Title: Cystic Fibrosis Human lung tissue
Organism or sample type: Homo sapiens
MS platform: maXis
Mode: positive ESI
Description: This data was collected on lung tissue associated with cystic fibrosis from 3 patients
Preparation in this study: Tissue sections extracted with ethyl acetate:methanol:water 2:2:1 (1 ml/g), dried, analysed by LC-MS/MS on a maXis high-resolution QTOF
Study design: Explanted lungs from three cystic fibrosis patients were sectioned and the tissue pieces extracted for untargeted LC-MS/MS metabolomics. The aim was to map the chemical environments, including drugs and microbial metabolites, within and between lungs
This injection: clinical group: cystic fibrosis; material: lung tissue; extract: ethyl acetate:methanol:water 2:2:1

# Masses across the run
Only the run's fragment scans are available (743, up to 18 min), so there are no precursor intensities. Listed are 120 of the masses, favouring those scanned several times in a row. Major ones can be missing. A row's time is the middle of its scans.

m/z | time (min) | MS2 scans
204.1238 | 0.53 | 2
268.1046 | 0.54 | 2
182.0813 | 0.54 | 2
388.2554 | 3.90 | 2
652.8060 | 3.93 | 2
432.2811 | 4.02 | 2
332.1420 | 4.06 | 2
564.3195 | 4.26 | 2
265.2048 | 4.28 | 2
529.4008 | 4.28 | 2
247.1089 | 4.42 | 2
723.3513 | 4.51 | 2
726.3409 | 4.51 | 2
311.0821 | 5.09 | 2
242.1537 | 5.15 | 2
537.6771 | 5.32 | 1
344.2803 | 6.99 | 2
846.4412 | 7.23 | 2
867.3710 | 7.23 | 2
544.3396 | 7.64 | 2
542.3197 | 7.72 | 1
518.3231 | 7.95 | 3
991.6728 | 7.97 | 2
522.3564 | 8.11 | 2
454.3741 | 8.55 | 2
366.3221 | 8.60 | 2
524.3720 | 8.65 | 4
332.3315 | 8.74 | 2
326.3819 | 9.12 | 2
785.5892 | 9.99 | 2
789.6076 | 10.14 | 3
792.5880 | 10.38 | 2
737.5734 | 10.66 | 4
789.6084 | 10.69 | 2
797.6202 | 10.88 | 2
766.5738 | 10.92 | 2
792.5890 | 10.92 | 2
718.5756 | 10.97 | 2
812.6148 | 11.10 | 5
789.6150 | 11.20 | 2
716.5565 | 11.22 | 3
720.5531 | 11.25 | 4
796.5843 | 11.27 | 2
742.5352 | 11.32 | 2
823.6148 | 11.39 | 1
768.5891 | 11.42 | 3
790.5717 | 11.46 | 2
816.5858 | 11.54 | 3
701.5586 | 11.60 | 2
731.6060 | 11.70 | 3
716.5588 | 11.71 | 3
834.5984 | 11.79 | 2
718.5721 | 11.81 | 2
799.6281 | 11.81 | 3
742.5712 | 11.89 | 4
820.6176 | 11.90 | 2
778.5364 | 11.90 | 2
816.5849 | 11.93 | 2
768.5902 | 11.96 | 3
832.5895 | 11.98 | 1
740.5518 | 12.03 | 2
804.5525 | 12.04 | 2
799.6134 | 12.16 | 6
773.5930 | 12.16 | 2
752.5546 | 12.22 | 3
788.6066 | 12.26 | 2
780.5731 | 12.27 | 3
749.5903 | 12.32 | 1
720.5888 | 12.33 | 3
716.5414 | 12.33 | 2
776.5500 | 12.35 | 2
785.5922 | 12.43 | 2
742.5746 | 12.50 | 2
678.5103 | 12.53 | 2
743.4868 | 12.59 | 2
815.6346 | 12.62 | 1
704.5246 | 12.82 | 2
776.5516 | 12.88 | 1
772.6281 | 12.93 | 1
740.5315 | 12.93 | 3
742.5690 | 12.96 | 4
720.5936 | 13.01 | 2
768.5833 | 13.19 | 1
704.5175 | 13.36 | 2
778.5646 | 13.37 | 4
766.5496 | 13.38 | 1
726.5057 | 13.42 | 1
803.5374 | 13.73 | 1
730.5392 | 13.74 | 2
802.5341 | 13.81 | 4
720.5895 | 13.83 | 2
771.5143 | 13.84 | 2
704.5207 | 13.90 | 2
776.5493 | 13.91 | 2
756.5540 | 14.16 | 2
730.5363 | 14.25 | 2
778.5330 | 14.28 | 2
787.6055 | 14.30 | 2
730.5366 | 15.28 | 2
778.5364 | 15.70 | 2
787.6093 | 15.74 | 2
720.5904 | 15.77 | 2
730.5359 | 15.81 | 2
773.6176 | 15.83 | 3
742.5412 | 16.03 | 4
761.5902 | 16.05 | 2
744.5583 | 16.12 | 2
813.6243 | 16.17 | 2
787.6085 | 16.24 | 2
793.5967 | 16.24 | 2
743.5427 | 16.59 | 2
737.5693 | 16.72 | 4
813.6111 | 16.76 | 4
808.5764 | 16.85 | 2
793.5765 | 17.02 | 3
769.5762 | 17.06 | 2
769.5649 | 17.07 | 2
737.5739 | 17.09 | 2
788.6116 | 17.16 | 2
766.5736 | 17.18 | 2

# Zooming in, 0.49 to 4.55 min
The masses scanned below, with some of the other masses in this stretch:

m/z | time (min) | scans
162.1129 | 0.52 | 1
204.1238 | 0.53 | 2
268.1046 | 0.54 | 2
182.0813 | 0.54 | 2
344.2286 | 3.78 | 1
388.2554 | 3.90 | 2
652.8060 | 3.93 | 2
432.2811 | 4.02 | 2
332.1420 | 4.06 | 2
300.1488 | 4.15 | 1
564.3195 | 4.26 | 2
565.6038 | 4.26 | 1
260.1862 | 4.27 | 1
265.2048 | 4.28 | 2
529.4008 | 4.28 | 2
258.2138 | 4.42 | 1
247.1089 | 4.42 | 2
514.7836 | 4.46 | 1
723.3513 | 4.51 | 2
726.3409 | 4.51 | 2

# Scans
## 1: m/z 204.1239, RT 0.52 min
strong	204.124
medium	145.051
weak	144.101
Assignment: Ion formula C9H18NO4+; adduct and structure open. (p = 0.96).
Annotated peaks: 144.101 C7H14NO2+ (loss of C2H4O2) | 145.051 C6H9O4+ (loss of C3H9N) | 204.124 C9H18NO4+ (precursor)

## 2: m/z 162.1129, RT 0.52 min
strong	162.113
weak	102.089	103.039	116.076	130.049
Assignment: Ion formula C7H16NO3+; adduct and structure open.

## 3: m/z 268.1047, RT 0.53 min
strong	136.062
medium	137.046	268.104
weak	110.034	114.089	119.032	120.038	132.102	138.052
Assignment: [M+H]+ of C10H13N5O4, probably Adenosine, Nc1ncnc2c1ncn2C1OC(CO)C(O)C1O. (p = 0.83). Class: Purine nucleosides.
Annotated peaks: 136.062 C5H6N5+ protonated adenine | 137.046 C5H5N4O+ (loss of C5H9NO3) | 268.104 C10H14N5O4+ (precursor)
Ranked candidates for C10H13N5O4 [M+H]+: Adenosine, Nc1ncnc2c1ncn2C1OC(CO)C(O)C1O: 0.83 | other: 0.17

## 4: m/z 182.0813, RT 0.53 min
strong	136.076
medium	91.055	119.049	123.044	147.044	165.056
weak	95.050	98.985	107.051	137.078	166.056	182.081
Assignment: Ion formula C9H12NO3+; adduct and structure open. (p = 1.00).
Annotated peaks: 91.055 C7H7+ (loss of C2H5NO3) | 95.050 C6H7O+ (loss of C3H5NO2) | 107.051 C7H7O+ (loss of C2H5NO2) | 119.049 C8H7O+ (loss of CH5NO2) | 123.044 C7H7O2+ (loss of C2H5NO) | 136.076 C8H10NO+ (loss of CH2O2) | 147.044 C9H7O2+ (loss of H2O + NH3) | 165.056 C9H9O3+ (loss of NH3) | 182.081 C9H12NO3+ (precursor)

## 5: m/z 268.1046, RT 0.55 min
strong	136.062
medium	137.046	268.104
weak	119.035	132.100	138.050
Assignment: [M+H]+ of C10H13N5O4, probably Adenosine, Nc1ncnc2c1ncn2C1OC(CO)C(O)C1O. (p = 0.83).
Annotated peaks: 136.062 C5H6N5+ protonated adenine | 137.046 C5H5N4O+ (loss of C5H9NO3) | 268.104 C10H14N5O4+ (precursor)
Ranked candidates for C10H13N5O4 [M+H]+: Adenosine, Nc1ncnc2c1ncn2C1OC(CO)C(O)C1O: 0.83 | other: 0.17

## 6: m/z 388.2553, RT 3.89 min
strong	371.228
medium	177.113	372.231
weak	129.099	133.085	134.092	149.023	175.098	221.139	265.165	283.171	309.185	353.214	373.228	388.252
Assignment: [M+NH4]+ of C16H34O9, probably Octaethylene glycol, OCCOCCOCCOCCOCCOCCOCCOCCO. (p = 0.88).
Annotated peaks: 133.085 C6H13O3+ (piece *CCOCCOCCO) | 175.098 C8H15O4+ | 177.113 C8H17O4+ (piece *CCOCCOCCOCCO) | 371.228 C16H35O9+ (loss of NH3) | 388.252 C16H38NO9+ (precursor)
Ranked candidates for C16H34O9 [M+NH4]+: Octaethylene glycol, OCCOCCOCCOCCOCCOCCOCCOCCO: 0.88 | other: 0.12

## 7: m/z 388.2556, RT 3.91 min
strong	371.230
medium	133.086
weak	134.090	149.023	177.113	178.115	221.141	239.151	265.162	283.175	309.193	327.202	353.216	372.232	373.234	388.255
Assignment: [M+NH4]+ of C16H34O9, probably Octaethylene glycol, OCCOCCOCCOCCOCCOCCOCCOCCO. (p = 0.89).
Annotated peaks: 133.086 C6H13O3+ (piece *CCOCCOCCO) | 177.113 C8H17O4+ (piece *CCOCCOCCOCCO) | 327.202 C14H31O8+ (piece *OCCOCCOCCOCCOCCOCCOCCO) | 371.230 C16H35O9+ (loss of NH3) | 388.255 C16H38NO9+ (precursor)
Ranked candidates for C16H34O9 [M+NH4]+: Octaethylene glycol, OCCOCCOCCOCCOCCOCCOCCOCCO: 0.89 | other: 0.11

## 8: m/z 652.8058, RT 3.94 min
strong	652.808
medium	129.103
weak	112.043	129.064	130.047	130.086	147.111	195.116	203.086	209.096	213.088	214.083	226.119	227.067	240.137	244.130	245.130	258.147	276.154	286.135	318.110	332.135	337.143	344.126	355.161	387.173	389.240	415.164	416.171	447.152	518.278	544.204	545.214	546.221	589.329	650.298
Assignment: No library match. No formula scored well. By mass alone: 147.111 C6H15N2O2+.

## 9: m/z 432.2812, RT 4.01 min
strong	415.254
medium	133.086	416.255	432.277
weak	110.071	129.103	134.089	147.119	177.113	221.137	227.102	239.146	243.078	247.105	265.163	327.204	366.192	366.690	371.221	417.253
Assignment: [M+NH4]+ of C18H38O10, probably Nonaethylene glycol, OCCOCCOCCOCCOCCOCCOCCOCCOCCO. (p = 0.83).
Annotated peaks: 133.086 C6H13O3+ (piece *CCOCCOCCO) | 147.119 C11H15+ | 177.113 C8H17O4+ (piece *CCOCCOCCOCCO) | 221.137 C10H21O5+ (piece *CCOCCOCCOCCOCCO) | 415.254 C18H39O10+ (loss of NH3) | 432.277 C18H42NO10+ (precursor)
Ranked candidates for C18H38O10 [M+NH4]+: Nonaethylene glycol, OCCOCCOCCOCCOCCOCCOCCOCCOCCO: 0.83 | other: 0.17

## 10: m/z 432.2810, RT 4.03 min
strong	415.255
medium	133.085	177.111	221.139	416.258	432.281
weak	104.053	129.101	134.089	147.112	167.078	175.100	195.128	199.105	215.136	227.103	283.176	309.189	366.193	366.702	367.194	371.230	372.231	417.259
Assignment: [M+NH4]+ of C18H38O10, probably Nonaethylene glycol, OCCOCCOCCOCCOCCOCCOCCOCCOCCO. (p = 0.82).
Annotated peaks: 133.085 C6H13O3+ (piece *CCOCCOCCO) | 177.111 C8H17O4+ (piece *CCOCCOCCOCCO) | 221.139 C10H21O5+ (piece *CCOCCOCCOCCOCCO) | 283.176 C12H27O7+ (piece *OCCOCCOCCOCCOCCOCCO) | 371.230 C16H35O9+ (piece *OCCOCCOCCOCCOCCOCCOCCOCCO) | 415.255 C18H39O10+ (loss of NH3) | 432.281 C18H42NO10+ (precursor)
Ranked candidates for C18H38O10 [M+NH4]+: Nonaethylene glycol, OCCOCCOCCOCCOCCOCCOCCOCCOCCO: 0.82 | other: 0.18

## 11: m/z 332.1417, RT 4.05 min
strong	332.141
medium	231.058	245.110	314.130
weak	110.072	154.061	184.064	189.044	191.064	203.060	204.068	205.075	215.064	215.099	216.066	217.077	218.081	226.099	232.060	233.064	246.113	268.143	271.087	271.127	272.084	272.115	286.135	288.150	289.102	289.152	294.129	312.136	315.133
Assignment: Ion C17H19FN3O3+, likely [M+H]+ of C17H18FN3O3; structure open. (p = 0.97). Class: Quinolines and derivatives.
Annotated peaks: 189.044 C10H6FN2O+ (loss of C7H13NO2) | 218.081 C12H12NO3+ (loss of C5H7FN2) | 231.058 C12H8FN2O2+ (loss of C5H11NO) | 271.087 C15H12FN2O2+ (loss of C2H7NO) | 286.135 C16H17FN3O+ (loss of CH2O2) | 288.150 C16H19FN3O+ (loss of CO2) | 312.136 C17H18N3O3+ (loss of HF) | 314.130 C17H17FN3O2+ (loss of H2O) | 332.141 C17H19FN3O3+ (precursor)

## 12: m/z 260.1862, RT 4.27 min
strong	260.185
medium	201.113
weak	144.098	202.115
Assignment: Ion formula probably C13H26NO4+. A better scan would help confirm this. (p = 0.86).
Annotated peaks: 201.113 C10H17O4+ (loss of C3H9N) | 260.185 C13H26NO4+ (precursor)

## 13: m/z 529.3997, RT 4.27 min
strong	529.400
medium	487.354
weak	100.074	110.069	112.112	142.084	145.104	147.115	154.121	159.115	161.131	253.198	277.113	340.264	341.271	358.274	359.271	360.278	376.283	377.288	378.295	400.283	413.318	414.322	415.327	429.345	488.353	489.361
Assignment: [M]+ of C32H53N2O4. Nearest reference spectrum Rocuronium, C=CC[N+]1(C2CC3C4CCC5CC(O)C(N6CCOCC6)CC5(C)C4CCC3(C)C2OC(C)=O)CCCC1; the fit is partial, so an isomer is as likely.
Annotated peaks: 100.074 C5H10NO+ | 112.112 C7H14N+ | 147.115 C11H15+ | 159.115 C12H15+ | 161.131 C12H17+ | 253.198 C19H25+ | 340.264 C23H34NO+ (loss of C9H19NO3) | 358.274 C23H36NO2+ (loss of C9H17NO2) | 376.283 C23H38NO3+ (loss of C9H15NO) | 400.283 C25H38NO3+ (loss of C7H15NO) | 429.345 C27H45N2O2+ (loss of C5H8O2) | 487.354 C29H47N2O4+ (loss of C3H6) | 529.400 C32H53N2O4+ (precursor)

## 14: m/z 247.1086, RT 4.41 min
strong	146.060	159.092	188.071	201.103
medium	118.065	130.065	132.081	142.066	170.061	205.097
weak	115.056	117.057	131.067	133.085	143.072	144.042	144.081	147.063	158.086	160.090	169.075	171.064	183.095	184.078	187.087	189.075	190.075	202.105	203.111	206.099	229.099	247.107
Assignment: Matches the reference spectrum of N-Acetyltryptophan. Formula C13H14N2O3, ion [M+H]+, structure CC(=O)NC(Cc1c[nH]c2ccccc12)C(=O)O. No standard was run, so an isomer is possible.
Annotated peaks: 115.056 C9H7+ (loss of C4H8N2O3) | 118.065 C8H8N+ (piece *c1c[nH]c2ccccc12) | 130.065 C9H8N+ indolylmethyl (quinolinium) | 132.081 C9H10N+ (piece *Cc1c[nH]c2ccccc12) | 142.066 C10H8N+ (loss of C3H7NO3) | 143.072 C7H11O3+ (loss of C6H4N2) | 144.081 C10H10N+ (loss of C3H5NO3) | 146.060 C9H8NO+ (loss of C4H7NO2) | 159.092 C10H11N2+ tryptophan immonium | 169.075 C11H9N2+ (loss of C2H6O3) | 170.061 C11H8NO+ (loss of C2H7NO2) | 187.087 C11H11N2O+ (loss of C2H4O2) | 188.071 C11H10NO2+ (piece *C(Cc1c[nH]c2ccccc12)C(=O)O) | 201.103 C12H13N2O+ (loss of CH2O2) | 205.097 C11H13N2O2+ (loss of C2H2O) | 229.099 C13H13N2O2+ (loss of H2O) | 247.107 C13H15N2O3+ (precursor)

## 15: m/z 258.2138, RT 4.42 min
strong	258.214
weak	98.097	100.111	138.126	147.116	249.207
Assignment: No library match. No formula scored well. By mass alone: 100.111 C6H14N+.

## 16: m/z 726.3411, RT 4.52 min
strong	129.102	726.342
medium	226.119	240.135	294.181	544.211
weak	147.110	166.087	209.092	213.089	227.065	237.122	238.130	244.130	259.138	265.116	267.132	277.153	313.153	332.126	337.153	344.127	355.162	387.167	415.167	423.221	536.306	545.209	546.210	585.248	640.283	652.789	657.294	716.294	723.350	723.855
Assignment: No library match. No formula scored well.

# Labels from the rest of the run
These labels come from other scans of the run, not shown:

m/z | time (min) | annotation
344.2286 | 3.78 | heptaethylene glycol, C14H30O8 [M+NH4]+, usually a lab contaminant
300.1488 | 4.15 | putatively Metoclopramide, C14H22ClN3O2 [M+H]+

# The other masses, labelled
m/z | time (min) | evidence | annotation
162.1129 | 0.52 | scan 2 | probably C7H16NO3+
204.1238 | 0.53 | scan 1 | C9H18NO4+
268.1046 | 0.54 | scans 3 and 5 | likely Adenosine, C10H13N5O4 [M+H]+
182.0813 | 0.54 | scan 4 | C9H12NO3+
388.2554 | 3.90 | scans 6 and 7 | likely Octaethylene glycol, C16H34O9 [M+NH4]+, usually a lab contaminant
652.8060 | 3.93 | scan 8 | not assigned
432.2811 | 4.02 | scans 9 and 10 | likely Nonaethylene glycol, C18H38O10 [M+NH4]+, usually a lab contaminant
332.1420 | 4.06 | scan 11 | probably C17H18FN3O3 [M+H]+
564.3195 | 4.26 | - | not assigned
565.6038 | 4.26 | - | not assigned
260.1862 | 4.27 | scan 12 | tentatively C13H26NO4+
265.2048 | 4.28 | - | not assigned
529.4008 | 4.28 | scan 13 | tentatively Rocuronium or an isomer, C32H53N2O4 [M]+
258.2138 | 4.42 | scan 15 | not assigned
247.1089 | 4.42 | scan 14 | putatively N-Acetyltryptophan, C13H14N2O3 [M+H]+
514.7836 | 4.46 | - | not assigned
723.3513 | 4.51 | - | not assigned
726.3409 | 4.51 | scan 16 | not assigned